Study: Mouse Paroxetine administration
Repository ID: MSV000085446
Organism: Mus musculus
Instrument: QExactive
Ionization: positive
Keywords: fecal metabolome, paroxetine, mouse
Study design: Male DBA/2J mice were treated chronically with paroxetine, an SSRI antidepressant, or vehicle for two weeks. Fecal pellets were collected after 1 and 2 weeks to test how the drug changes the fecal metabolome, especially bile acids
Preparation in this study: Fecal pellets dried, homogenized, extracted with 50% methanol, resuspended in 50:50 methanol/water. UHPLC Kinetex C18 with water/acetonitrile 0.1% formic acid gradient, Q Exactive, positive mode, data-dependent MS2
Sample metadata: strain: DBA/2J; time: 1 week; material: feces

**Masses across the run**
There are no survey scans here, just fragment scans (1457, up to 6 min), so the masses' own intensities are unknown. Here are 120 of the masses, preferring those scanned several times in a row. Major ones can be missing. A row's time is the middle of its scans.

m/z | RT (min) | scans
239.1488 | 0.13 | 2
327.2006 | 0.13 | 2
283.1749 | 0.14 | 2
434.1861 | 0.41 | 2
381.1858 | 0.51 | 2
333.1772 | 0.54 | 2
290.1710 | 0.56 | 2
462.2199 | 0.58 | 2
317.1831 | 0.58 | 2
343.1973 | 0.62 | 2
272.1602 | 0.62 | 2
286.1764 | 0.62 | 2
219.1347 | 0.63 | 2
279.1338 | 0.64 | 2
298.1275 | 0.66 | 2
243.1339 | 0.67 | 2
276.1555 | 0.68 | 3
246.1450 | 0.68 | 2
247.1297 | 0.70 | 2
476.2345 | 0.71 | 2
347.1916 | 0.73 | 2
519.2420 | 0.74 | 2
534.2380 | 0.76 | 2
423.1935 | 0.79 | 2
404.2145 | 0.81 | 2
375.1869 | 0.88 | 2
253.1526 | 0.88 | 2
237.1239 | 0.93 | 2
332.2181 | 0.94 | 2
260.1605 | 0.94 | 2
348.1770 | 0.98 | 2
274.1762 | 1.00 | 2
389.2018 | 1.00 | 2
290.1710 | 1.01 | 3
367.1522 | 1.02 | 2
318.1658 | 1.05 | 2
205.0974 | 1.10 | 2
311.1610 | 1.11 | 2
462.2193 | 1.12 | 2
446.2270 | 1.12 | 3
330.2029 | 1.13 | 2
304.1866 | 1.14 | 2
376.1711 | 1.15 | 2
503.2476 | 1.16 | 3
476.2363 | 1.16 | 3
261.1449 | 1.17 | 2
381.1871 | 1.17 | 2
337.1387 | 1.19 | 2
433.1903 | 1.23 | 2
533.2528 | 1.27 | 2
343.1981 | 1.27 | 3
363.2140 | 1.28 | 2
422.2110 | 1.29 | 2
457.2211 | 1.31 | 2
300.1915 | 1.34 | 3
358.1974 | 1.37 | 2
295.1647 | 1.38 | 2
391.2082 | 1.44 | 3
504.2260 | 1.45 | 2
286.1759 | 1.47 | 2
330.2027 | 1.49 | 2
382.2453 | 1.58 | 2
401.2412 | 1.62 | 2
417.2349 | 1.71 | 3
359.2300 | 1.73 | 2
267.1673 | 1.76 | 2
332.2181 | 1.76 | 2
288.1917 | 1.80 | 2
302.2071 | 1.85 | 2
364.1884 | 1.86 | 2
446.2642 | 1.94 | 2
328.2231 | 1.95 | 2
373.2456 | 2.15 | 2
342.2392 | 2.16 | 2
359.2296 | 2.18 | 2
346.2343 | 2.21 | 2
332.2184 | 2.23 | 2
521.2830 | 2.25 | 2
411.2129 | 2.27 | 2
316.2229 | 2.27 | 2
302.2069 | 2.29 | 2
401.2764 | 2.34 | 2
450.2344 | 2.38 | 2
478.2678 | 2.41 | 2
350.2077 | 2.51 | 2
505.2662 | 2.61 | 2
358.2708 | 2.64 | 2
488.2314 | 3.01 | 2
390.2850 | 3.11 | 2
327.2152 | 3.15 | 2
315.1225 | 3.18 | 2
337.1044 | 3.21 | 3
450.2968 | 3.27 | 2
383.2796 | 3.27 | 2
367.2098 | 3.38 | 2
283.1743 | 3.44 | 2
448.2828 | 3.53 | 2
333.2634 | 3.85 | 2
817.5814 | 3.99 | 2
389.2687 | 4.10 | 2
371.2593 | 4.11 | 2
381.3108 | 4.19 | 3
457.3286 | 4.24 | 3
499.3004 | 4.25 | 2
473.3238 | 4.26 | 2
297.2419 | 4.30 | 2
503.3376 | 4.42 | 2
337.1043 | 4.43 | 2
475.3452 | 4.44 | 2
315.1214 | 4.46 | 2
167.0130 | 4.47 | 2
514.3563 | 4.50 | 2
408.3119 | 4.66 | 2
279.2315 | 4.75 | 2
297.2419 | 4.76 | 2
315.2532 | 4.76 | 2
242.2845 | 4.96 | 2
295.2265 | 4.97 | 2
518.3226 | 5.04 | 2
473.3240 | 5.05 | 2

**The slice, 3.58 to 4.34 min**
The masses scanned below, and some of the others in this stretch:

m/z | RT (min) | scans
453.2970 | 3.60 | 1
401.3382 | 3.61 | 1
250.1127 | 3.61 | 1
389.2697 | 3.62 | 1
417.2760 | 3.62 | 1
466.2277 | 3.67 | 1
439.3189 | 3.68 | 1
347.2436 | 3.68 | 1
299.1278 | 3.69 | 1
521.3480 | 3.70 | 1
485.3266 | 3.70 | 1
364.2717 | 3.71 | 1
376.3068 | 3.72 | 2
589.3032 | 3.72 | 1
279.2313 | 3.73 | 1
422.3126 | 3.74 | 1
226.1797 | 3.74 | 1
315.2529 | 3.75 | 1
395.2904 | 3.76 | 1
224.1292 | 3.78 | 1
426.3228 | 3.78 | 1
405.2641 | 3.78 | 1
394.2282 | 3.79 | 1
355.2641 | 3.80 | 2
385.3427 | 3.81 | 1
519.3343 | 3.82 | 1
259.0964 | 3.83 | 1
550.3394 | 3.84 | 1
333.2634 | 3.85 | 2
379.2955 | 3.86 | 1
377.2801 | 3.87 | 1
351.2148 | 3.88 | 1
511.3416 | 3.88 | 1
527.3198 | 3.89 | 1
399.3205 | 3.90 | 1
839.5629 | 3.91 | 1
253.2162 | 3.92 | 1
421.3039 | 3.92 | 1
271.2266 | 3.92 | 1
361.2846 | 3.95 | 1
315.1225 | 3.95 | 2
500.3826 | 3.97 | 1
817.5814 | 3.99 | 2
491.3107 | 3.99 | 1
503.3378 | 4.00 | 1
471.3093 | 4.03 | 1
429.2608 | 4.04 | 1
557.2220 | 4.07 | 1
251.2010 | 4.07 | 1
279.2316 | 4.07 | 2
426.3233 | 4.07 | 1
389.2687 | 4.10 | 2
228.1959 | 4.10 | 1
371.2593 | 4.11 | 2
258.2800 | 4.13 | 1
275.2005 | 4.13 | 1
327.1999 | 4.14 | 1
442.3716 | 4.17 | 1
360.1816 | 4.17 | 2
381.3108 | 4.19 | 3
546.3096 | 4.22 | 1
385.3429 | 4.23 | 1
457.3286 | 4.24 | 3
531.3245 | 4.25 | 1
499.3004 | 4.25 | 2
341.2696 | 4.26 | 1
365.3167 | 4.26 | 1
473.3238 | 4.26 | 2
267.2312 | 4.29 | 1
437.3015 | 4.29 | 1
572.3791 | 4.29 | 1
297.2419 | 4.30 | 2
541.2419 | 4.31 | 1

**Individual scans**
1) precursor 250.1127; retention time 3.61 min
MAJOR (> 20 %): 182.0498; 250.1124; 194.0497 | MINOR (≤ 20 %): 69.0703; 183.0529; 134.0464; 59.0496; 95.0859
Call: [M+H]+ of C11H15N5S; best candidate, uncertain: N-(3-methylbut-2-enyl)-2-methylsulfanyl-7H-purin-6-amine, CSc1nc(NCC=C(C)C)c2[nH]cnc2n1.
Annotated peaks: 250.1124 C11H16N5S+ precursor; 194.0497 C7H8N5S+; 182.0498 C6H8N5S+; 69.0703 C5H9+
Ranked candidates for C11H15N5S [M+H]+: 0.61 N-(3-methylbut-2-enyl)-2-methylsulfanyl-7H-purin-6-amine, CSc1nc(NCC=C(C)C)c2[nH]cnc2n1; 0.39 something else

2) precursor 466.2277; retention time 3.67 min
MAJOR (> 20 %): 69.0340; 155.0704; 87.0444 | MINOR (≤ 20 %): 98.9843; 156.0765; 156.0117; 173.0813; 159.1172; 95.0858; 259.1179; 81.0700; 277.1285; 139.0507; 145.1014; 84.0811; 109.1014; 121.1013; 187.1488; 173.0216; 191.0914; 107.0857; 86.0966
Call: Low-mass fragments fit 159.1172 C12H15+, 145.1014 C11H13+, 95.0858 C7H11+, 87.0444 C4H7O2+, 81.0700 C6H9+, 69.0340 C4H5O+. No formula scored well. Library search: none.

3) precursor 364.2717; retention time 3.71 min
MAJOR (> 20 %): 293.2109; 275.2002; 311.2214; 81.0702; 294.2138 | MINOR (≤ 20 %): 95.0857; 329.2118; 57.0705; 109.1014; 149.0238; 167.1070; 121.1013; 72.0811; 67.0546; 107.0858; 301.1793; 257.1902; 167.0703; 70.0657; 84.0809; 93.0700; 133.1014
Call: Ion C18H38NO6+, likely [M+NH4]+ of C18H34O6; structure open.
Annotated peaks: 311.2214 C18H31O4+; 293.2109 C18H29O3+; 275.2002 C18H27O2+; 167.1070 C10H15O2+; 167.0703 C9H11O3+; 133.1014 C10H13+; 121.1013 C9H13+; 109.1014 C8H13+; 107.0858 C8H11+; 95.0857 C7H11+; 93.0700 C7H9+; 81.0702 C6H9+; 67.0546 C5H7+; 57.0705 C4H9+
Ranked candidates for C18H34O6 [M+NH4]+: 0.46 Phloionic acid, O=C(O)CCCCCCCC(O)C(O)CCCCCCCC(=O)O; 0.54 something else

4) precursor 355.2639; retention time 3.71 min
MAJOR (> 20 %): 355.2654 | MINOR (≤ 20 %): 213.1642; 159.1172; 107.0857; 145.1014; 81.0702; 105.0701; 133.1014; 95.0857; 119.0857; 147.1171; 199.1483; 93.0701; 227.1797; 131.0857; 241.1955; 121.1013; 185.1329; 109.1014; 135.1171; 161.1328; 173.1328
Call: Ion formula C24H35O2+; adduct and structure open. Possibly formed in the source.
Annotated peaks: 355.2654 C24H35O2+ precursor; 241.1955 C18H25+; 227.1797 C17H23+; 213.1642 C16H21+; 199.1483 C15H19+; 185.1329 C14H17+; 173.1328 C13H17+; 161.1328 C12H17+; 159.1172 C12H15+; 147.1171 C11H15+; 145.1014 C11H13+; 135.1171 C10H15+; 133.1014 C10H13+; 131.0857 C10H11+; 121.1013 C9H13+; 119.0857 C9H11+; 109.1014 C8H13+; 107.0857 C8H11+; 105.0701 C8H9+; 95.0857 C7H11+; 93.0701 C7H9+; 81.0702 C6H9+

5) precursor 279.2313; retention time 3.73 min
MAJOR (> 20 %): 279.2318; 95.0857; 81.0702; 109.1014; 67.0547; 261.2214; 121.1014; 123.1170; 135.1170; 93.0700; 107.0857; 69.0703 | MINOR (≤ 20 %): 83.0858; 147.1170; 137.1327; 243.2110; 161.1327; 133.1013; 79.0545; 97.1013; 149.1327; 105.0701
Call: Ion formula C18H31O2+; adduct and structure open. Class: Fatty Acyls.
Annotated peaks: 279.2318 C18H31O2+ precursor; 261.2214 C18H29O+; 243.2110 C18H27+; 161.1327 C12H17+; 149.1327 C11H17+; 147.1170 C11H15+; 137.1327 C10H17+; 135.1170 C10H15+; 133.1013 C10H13+; 123.1170 C9H15+; 121.1014 C9H13+; 109.1014 C8H13+; 107.0857 C8H11+; 105.0701 C8H9+; 97.1013 C7H13+; 95.0857 C7H11+; 93.0700 C7H9+; 83.0858 C6H11+; 81.0702 C6H9+; 79.0545 C6H7+; 69.0703 C5H9+; 67.0547 C5H7+

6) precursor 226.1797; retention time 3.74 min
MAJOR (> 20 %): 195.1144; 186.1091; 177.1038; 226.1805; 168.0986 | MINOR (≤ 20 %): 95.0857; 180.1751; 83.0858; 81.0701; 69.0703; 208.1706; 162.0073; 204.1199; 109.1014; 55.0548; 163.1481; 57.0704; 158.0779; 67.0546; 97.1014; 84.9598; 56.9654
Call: Ion formula probably C13H24NO2+. Much of the strong signal is not assigned to this ion.

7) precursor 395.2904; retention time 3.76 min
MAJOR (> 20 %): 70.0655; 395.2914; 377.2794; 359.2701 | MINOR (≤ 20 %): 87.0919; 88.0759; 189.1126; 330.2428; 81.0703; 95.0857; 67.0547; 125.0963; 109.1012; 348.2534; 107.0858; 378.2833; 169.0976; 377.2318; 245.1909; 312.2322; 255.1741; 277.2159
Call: Ion formula C22H39N2O4+; adduct and structure open.
Annotated peaks: 395.2914 C22H39N2O4+ precursor; 377.2794 C22H37N2O3+; 359.2701 C22H35N2O2+; 348.2534 C21H34NO3+; 330.2428 C21H32NO2+; 312.2322 C21H30NO+; 277.2159 C18H29O2+; 245.1909 C17H25O+; 189.1126 C9H17O4+; 169.0976 C8H13N2O2+; 125.0963 C8H13O+; 109.1012 C8H13+; 107.0858 C8H11+; 95.0857 C7H11+; 88.0759 C4H10NO+; 87.0919 C4H11N2+; 81.0703 C6H9+; 70.0655 C4H8N+; 67.0547 C5H7+

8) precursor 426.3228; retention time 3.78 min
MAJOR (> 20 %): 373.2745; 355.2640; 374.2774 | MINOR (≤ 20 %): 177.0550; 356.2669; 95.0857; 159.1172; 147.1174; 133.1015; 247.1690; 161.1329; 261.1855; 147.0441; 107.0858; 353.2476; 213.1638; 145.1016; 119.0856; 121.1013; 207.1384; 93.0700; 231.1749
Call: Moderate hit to cholic acid, CC(CCC(=O)O)C1CCC2C3C(O)CC4CC(O)CCC4(C)C3CC(O)C12C; C24H40O5 as [M+NH4]+. The formula is firmer than the structure.
Annotated peaks: 373.2745 C24H37O3+; 355.2640 C24H35O2+; 213.1638 C16H21+; 161.1329 C12H17+; 159.1172 C12H15+; 147.1174 C11H15+; 145.1016 C11H13+; 133.1015 C10H13+; 121.1013 C9H13+; 119.0856 C9H11+; 107.0858 C8H11+; 95.0857 C7H11+; 93.0700 C7H9+

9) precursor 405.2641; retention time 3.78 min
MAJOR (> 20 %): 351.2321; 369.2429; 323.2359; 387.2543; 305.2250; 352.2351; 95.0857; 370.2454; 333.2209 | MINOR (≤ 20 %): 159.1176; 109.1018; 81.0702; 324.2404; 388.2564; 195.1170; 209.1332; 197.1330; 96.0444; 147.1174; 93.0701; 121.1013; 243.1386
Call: Ion C24H37O5+, likely [M+H]+ of C24H36O5; structure open.
Annotated peaks: 387.2543 C24H35O4+; 369.2429 C24H33O3+; 351.2321 C24H31O2+; 333.2209 C24H29O+; 323.2359 C23H31O+; 305.2250 C23H29+; 243.1386 C16H19O2+; 209.1332 C16H17+; 197.1330 C15H17+; 195.1170 C15H15+; 159.1176 C12H15+; 147.1174 C11H15+; 121.1013 C9H13+; 109.1018 C8H13+; 95.0857 C7H11+; 93.0701 C7H9+; 81.0702 C6H9+
Ranked candidates for C24H36O5 [M+H]+: 0.10 7beta-hydroxy-3,12-dioxo-5beta-cholan-24-oate, CC(CCC(=O)O)C1CCC2C3C(O)CC4CC(=O)CCC4(C)C3CC(=O)C12C; 0.90 something else

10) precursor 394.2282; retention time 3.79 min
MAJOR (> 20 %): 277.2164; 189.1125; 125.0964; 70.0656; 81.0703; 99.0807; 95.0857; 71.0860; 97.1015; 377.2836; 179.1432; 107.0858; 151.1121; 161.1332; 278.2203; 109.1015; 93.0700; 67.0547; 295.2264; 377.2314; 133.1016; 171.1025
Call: Ion formula probably C18H36NO6S+. This scan alone may not settle the call.
Annotated peaks: 295.2264 C18H31O3+; 189.1125 C9H17O4+; 179.1432 C12H19O+; 171.1025 C9H15O3+; 161.1332 C12H17+; 151.1121 C10H15O+; 133.1016 C10H13+; 125.0964 C8H13O+; 109.1015 C8H13+; 107.0858 C8H11+; 99.0807 C6H11O+; 97.1015 C7H13+; 95.0857 C7H11+; 93.0700 C7H9+; 81.0703 C6H9+; 71.0860 C5H11+; 67.0547 C5H7+

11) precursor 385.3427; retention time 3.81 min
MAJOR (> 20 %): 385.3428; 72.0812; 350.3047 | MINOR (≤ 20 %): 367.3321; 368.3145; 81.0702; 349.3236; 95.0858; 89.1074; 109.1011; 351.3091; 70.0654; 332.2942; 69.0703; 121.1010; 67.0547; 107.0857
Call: Ion C22H45N2O3+, likely [M+H]+ of C22H44N2O3; structure open.
Annotated peaks: 385.3428 C22H45N2O3+ precursor; 368.3145 C22H42NO3+; 367.3321 C22H43N2O2+; 350.3047 C22H40NO2+; 349.3236 C22H41N2O+; 332.2942 C22H38NO+; 121.1010 C9H13+; 109.1011 C8H13+; 107.0857 C8H11+; 95.0858 C7H11+; 89.1074 C4H13N2+; 81.0702 C6H9+; 72.0812 C4H10N+; 70.0654 C4H8N+; 69.0703 C5H9+; 67.0547 C5H7+

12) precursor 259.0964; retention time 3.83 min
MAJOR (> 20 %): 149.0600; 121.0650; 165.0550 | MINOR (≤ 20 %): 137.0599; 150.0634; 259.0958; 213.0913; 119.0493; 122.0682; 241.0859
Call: Best structure, with high confidence: O-Desmethylangolensin, CC(C(=O)c1ccc(O)cc1O)c1ccc(O)cc1 (C15H14O4, [M+H]+).
Annotated peaks: 259.0958 C15H15O4+ precursor; 213.0913 C14H13O2+; 165.0550 C9H9O3+; 149.0600 C9H9O2+; 137.0599 C8H9O2+; 121.0650 C8H9O+
Ranked candidates for C15H14O4 [M+H]+: 0.97 O-Desmethylangolensin, CC(C(=O)c1ccc(O)cc1O)c1ccc(O)cc1; 0.03 something else

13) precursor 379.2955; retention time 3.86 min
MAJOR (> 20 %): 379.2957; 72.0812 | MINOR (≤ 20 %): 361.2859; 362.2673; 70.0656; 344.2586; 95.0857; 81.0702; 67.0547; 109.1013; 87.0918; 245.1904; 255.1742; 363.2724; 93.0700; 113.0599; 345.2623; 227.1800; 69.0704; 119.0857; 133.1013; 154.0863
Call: Ion C22H39N2O3+, likely [M+H]+ of C22H38N2O3; structure open.
Annotated peaks: 379.2957 C22H39N2O3+ precursor; 362.2673 C22H36NO3+; 361.2859 C22H37N2O2+; 344.2586 C22H34NO2+; 245.1904 C17H25O+; 154.0863 C8H12NO2+; 133.1013 C10H13+; 119.0857 C9H11+; 113.0599 C6H9O2+; 109.1013 C8H13+; 95.0857 C7H11+; 93.0700 C7H9+; 87.0918 C4H11N2+; 81.0702 C6H9+; 72.0812 C4H10N+; 70.0656 C4H8N+; 69.0704 C5H9+; 67.0547 C5H7+

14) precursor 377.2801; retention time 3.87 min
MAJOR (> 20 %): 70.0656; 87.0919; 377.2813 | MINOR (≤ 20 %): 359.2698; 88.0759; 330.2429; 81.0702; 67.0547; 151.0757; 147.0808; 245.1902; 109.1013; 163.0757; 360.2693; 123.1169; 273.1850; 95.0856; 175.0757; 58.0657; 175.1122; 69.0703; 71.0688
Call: Ion formula C22H37N2O3+; adduct and structure open.
Annotated peaks: 377.2813 C22H37N2O3+ precursor; 359.2698 C22H35N2O2+; 330.2429 C21H32NO2+; 273.1850 C18H25O2+; 245.1902 C17H25O+; 175.0757 C11H11O2+; 163.0757 C10H11O2+; 151.0757 C9H11O2+; 147.0808 C10H11O+; 123.1169 C9H15+; 109.1013 C8H13+; 95.0856 C7H11+; 88.0759 C4H10NO+; 87.0919 C4H11N2+; 81.0702 C6H9+; 70.0656 C4H8N+; 67.0547 C5H7+

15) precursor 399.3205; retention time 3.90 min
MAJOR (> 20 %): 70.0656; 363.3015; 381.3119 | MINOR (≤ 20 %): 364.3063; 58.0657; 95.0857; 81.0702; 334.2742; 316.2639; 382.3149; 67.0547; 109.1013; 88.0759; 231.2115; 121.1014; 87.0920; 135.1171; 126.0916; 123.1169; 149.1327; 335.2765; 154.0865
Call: Ion C22H43N2O4+, likely [M+H]+ of C22H42N2O4; structure open.
Annotated peaks: 381.3119 C22H41N2O3+; 363.3015 C22H39N2O2+; 334.2742 C21H36NO2+; 316.2639 C21H34NO+; 154.0865 C8H12NO2+; 149.1327 C11H17+; 135.1171 C10H15+; 126.0916 C7H12NO+; 123.1169 C9H15+; 121.1014 C9H13+; 109.1013 C8H13+; 95.0857 C7H11+; 88.0759 C4H10NO+; 87.0920 C4H11N2+; 81.0702 C6H9+; 70.0656 C4H8N+; 67.0547 C5H7+; 58.0657 C3H8N+

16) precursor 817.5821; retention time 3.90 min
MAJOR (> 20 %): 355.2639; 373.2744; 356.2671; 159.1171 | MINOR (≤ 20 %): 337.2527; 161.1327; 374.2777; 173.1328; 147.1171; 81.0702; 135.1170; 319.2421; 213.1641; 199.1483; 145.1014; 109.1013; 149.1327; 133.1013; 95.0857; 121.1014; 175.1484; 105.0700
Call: Ion formula C48H81O10+; adduct and structure open.
Annotated peaks: 373.2744 C24H37O3+; 355.2639 C24H35O2+; 337.2527 C24H33O+; 319.2421 C24H31+; 213.1641 C16H21+; 199.1483 C15H19+; 173.1328 C13H17+; 161.1327 C12H17+; 159.1171 C12H15+; 149.1327 C11H17+; 147.1171 C11H15+; 145.1014 C11H13+; 135.1170 C10H15+; 133.1013 C10H13+; 121.1014 C9H13+; 109.1013 C8H13+; 95.0857 C7H11+; 81.0702 C6H9+

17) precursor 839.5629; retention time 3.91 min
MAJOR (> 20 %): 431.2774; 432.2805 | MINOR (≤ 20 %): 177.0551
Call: Ion formula C48H80NaO10+; adduct and structure open. Another ion of the same compound would help confirm this.
Annotated peaks: 177.0551 C10H9O3+

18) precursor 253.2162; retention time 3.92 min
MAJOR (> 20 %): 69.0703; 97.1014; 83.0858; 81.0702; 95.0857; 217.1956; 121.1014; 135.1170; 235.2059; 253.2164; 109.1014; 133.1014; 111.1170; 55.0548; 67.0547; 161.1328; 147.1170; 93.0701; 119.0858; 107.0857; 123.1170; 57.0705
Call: Ion formula C16H29O2+; adduct and structure open. Class: Fatty Acyls.
Annotated peaks: 253.2164 C16H29O2+ precursor; 235.2059 C16H27O+; 217.1956 C16H25+; 135.1170 C10H15+; 133.1014 C10H13+; 123.1170 C9H15+; 121.1014 C9H13+; 119.0858 C9H11+; 111.1170 C8H15+; 109.1014 C8H13+; 107.0857 C8H11+; 97.1014 C7H13+; 95.0857 C7H11+; 93.0701 C7H9+; 83.0858 C6H11+; 81.0702 C6H9+; 69.0703 C5H9+; 67.0547 C5H7+; 57.0705 C4H9+; 55.0548 C4H7+

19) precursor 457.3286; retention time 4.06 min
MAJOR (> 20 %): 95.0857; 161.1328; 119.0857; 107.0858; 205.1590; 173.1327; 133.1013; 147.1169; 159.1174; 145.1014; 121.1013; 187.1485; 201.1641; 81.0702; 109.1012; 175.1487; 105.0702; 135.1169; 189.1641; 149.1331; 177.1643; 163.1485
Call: Ion formula C29H45O4+; adduct and structure open.
Annotated peaks: 205.1590 C14H21O+; 201.1641 C15H21+; 189.1641 C14H21+; 187.1485 C14H19+; 177.1643 C13H21+; 175.1487 C13H19+; 173.1327 C13H17+; 163.1485 C12H19+; 161.1328 C12H17+; 159.1174 C12H15+; 149.1331 C11H17+; 147.1169 C11H15+; 145.1014 C11H13+; 135.1169 C10H15+; 133.1013 C10H13+; 121.1013 C9H13+; 119.0857 C9H11+; 109.1012 C8H13+; 107.0858 C8H11+; 105.0702 C8H9+; 95.0857 C7H11+; 81.0702 C6H9+

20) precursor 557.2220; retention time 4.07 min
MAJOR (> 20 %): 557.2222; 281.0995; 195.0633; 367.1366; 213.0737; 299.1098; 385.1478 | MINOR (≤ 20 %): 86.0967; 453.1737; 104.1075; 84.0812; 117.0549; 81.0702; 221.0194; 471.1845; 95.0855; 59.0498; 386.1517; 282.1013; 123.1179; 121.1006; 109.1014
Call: Low-mass fragments fit 123.1179 C9H15+, 117.0549 C5H9O3+, 104.1075 C5H14NO+, 95.0855 C7H11+, 86.0967 C5H12N+, 84.0812 C5H10N+, 81.0702 C6H9+, 59.0498 C3H7O+. Commonly read as 86.0967 (leucine or isoleucine immonium), though other structures fit. No formula scored well. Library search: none.

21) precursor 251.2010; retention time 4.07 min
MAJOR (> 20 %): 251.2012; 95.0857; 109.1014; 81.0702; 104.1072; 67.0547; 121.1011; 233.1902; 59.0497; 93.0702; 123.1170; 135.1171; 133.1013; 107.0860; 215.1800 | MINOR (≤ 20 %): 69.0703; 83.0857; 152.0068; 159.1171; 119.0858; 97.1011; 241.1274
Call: Ion formula C16H27O2+; adduct and structure open.
Annotated peaks: 251.2012 C16H27O2+ precursor; 233.1902 C16H25O+; 215.1800 C16H23+; 135.1171 C10H15+; 133.1013 C10H13+; 123.1170 C9H15+; 121.1011 C9H13+; 119.0858 C9H11+; 109.1014 C8H13+; 107.0860 C8H11+; 97.1011 C7H13+; 95.0857 C7H11+; 93.0702 C7H9+; 83.0857 C6H11+; 81.0702 C6H9+; 69.0703 C5H9+; 67.0547 C5H7+; 59.0497 C3H7O+

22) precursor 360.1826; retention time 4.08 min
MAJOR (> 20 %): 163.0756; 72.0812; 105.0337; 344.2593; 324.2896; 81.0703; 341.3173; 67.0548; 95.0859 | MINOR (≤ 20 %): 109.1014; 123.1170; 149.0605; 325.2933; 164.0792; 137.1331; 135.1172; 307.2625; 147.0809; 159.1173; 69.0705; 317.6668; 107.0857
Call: Ion formula probably C20H26NO5+.
Annotated peaks: 163.0756 C10H11O2+; 159.1173 C12H15+; 149.0605 C9H9O2+; 147.0809 C10H11O+; 137.1331 C10H17+; 135.1172 C10H15+; 123.1170 C9H15+; 109.1014 C8H13+; 107.0857 C8H11+; 105.0337 C7H5O+; 95.0859 C7H11+; 81.0703 C6H9+; 69.0705 C5H9+; 67.0548 C5H7+

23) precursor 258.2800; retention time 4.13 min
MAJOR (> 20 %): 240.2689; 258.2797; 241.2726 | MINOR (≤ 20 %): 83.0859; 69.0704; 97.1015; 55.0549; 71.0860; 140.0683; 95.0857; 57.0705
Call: Ion C16H36NO+, likely [M+H]+ of C16H35NO; structure open.
Annotated peaks: 258.2797 C16H36NO+ precursor; 240.2689 C16H34N+; 97.1015 C7H13+; 95.0857 C7H11+; 83.0859 C6H11+; 71.0860 C5H11+; 69.0704 C5H9+; 57.0705 C4H9+; 55.0549 C4H7+
Ranked candidates for C16H35NO [M+H]+: 0.22 1-aminohexadecan-2-ol, CCCCCCCCCCCCCCC(O)CN; 0.03 CCCCCCCCCCCCC(O)CCCN (in silico); 0.75 something else

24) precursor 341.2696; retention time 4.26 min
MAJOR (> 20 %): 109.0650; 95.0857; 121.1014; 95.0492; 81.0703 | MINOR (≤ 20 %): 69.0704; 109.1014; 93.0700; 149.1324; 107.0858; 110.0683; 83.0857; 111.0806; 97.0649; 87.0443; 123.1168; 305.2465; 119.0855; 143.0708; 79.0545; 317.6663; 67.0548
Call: Ion formula C20H37O4+; adduct and structure open.
Annotated peaks: 305.2465 C20H33O2+; 149.1324 C11H17+; 143.0708 C7H11O3+; 123.1168 C9H15+; 121.1014 C9H13+; 119.0855 C9H11+; 111.0806 C7H11O+; 109.1014 C8H13+; 109.0650 C7H9O+; 107.0858 C8H11+; 97.0649 C6H9O+; 95.0857 C7H11+; 95.0492 C6H7O+; 93.0700 C7H9+; 87.0443 C4H7O2+; 83.0857 C6H11+; 81.0703 C6H9+; 79.0545 C6H7+; 69.0704 C5H9+

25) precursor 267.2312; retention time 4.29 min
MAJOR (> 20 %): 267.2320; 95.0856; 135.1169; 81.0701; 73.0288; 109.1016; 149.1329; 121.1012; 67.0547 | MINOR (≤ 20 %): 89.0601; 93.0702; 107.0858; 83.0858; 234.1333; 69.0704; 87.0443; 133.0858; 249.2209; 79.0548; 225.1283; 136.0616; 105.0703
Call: Ion formula C17H31O2+; adduct and structure open.
Annotated peaks: 267.2320 C17H31O2+ precursor; 249.2209 C17H29O+; 149.1329 C11H17+; 135.1169 C10H15+; 121.1012 C9H13+; 109.1016 C8H13+; 107.0858 C8H11+; 105.0703 C8H9+; 95.0856 C7H11+; 93.0702 C7H9+; 87.0443 C4H7O2+; 83.0858 C6H11+; 81.0701 C6H9+; 79.0548 C6H7+; 73.0288 C3H5O2+; 69.0704 C5H9+; 67.0547 C5H7+

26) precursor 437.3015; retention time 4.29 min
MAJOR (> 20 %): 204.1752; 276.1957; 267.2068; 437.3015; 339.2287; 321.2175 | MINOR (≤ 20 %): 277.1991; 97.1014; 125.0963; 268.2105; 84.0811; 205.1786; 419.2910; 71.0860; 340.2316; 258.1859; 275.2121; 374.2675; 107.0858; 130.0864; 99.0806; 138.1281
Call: Ion formula probably C24H41N2O5+.
Annotated peaks: 437.3015 C24H41N2O5+ precursor; 419.2910 C24H39N2O4+; 374.2675 C23H36NO3+; 339.2287 C18H31N2O4+; 321.2175 C18H29N2O3+; 276.1957 C17H26NO2+; 275.2121 C17H27N2O+; 267.2068 C15H27N2O2+; 258.1859 C17H24NO+; 204.1752 C14H22N+; 138.1281 C9H16N+; 130.0864 C6H12NO2+; 125.0963 C8H13O+; 107.0858 C8H11+; 99.0806 C6H11O+; 97.1014 C7H13+; 84.0811 C5H10N+; 71.0860 C5H11+

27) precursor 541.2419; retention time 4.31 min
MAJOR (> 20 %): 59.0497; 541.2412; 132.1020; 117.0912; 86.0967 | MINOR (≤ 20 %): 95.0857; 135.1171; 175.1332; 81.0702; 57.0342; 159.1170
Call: Low-mass fragments fit 95.0857 C7H11+, 86.0967 C5H12N+, 59.0497 C3H7O+. Tentative formulas, best first: C25H37N2O11+ 0.09. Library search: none.

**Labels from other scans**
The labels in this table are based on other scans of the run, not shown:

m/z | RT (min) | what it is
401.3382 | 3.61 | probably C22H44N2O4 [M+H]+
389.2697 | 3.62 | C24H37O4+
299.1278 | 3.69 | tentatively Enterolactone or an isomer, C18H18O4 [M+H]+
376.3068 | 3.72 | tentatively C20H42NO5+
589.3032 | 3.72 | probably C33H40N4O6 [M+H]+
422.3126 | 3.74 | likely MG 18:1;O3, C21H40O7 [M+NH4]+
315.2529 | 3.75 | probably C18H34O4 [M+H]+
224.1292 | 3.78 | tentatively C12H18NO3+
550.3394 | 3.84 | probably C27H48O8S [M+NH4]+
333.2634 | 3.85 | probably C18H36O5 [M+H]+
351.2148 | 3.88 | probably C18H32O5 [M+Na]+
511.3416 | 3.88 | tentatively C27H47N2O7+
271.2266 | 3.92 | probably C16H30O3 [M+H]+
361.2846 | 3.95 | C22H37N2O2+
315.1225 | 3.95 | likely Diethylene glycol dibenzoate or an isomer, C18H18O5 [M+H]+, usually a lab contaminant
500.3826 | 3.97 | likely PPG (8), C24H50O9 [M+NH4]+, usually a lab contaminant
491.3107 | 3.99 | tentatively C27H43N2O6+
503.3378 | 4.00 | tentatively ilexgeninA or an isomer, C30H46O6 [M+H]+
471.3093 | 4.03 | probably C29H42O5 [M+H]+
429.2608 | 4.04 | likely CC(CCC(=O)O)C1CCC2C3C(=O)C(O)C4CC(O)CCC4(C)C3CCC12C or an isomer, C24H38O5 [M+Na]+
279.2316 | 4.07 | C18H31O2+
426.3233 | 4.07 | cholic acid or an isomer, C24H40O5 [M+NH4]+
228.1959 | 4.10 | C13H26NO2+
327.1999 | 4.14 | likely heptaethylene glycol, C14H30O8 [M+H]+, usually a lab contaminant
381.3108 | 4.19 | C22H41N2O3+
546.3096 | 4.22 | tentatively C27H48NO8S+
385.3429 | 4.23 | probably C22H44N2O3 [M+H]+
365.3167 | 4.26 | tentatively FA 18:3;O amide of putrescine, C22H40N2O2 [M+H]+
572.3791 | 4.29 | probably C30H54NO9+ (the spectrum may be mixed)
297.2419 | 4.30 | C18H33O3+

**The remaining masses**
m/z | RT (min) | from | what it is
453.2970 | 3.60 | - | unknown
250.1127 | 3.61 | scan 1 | tentatively N-(3-methylbut-2-enyl)-2-methylsulfanyl-7H-purin-6-amine, C11H15N5S [M+H]+
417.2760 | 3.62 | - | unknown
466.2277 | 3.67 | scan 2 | unknown
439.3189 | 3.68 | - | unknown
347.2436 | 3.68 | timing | probably [M+H]+ of the molecule that gives 364.2717 (C18H34O6)
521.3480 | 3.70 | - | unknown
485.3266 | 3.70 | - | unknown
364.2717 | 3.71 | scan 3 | probably C18H34O6 [M+NH4]+
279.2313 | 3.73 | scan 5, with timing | probably [M+H-2H2O]+ of the molecule that gives 315.2529 (C18H34O4)
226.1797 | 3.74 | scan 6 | tentatively C13H24NO2+ (the spectrum may be mixed)
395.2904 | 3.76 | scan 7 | C22H39N2O4+
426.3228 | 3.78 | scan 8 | tentatively cholic acid or an isomer, C24H40O5 [M+NH4]+
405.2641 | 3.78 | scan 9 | probably C24H36O5 [M+H]+
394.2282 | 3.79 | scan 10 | tentatively C18H36NO6S+
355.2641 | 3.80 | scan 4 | C24H35O2+
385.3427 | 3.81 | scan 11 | probably C22H44N2O3 [M+H]+
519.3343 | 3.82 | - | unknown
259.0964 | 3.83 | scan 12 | O-Desmethylangolensin, C15H14O4 [M+H]+
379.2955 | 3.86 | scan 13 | probably C22H38N2O3 [M+H]+
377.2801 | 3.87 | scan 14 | C22H37N2O3+
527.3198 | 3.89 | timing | probably [M+2Na-H]+ of the molecule that gives 500.3826 (likely PPG (8)), usually a lab contaminant
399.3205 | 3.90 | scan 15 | probably C22H42N2O4 [M+H]+
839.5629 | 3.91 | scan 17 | probably C48H80NaO10+
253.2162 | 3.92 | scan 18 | C16H29O2+
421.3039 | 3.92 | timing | probably [M+Na]+ of the molecule that gives 399.3205 (C22H42N2O4)
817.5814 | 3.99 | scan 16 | C48H81O10+
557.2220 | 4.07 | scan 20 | unknown
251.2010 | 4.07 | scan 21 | C16H27O2+
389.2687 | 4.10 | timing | probably [M+H-H2O]+ of the molecule that gives 429.2608 (C24H38O5)
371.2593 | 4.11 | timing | probably [M+H-2H2O]+ of the molecule that gives 429.2608 (C24H38O5)
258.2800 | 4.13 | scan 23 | probably C16H35NO [M+H]+
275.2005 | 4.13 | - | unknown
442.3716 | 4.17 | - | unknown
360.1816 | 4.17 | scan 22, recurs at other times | tentatively C20H26NO5+ (perhaps background, or a peak's tail)
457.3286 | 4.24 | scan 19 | C29H45O4+
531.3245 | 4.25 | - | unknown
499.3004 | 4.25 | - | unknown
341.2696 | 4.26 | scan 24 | C20H37O4+
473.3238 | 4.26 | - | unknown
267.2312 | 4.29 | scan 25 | C17H31O2+
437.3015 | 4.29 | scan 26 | tentatively C24H41N2O5+
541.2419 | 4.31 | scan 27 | unknown

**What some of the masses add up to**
- At 3.71 min, 2 masses probably come from one molecule, C18H34O6: 364.2717 [M+NH4]+ and 347.2436 [M+H]+.
- At 3.75 min, 2 masses probably come from one molecule, C18H34O4: 315.2529 [M+H]+ and 279.2313 [M+H-2H2O]+.
- At 3.90 min, 2 masses probably come from one molecule, C22H42N2O4: 399.3205 [M+H]+ and 421.3039 [M+Na]+.
- At 3.97 min, 2 masses probably come from one molecule, likely PPG (8) (C24H50O9), usually a lab contaminant: 500.3826 [M+NH4]+ and 527.3198 [M+2Na-H]+.
- At 4.04 min, 3 masses probably come from one molecule, likely CC(CCC(=O)O)C1CCC2C3C(=O)C(O)C4CC(O)CCC4(C)C3CCC12C or an isomer (C24H38O5): 429.2608 [M+Na]+, 389.2687 [M+H-H2O]+ and 371.2593 [M+H-2H2O]+.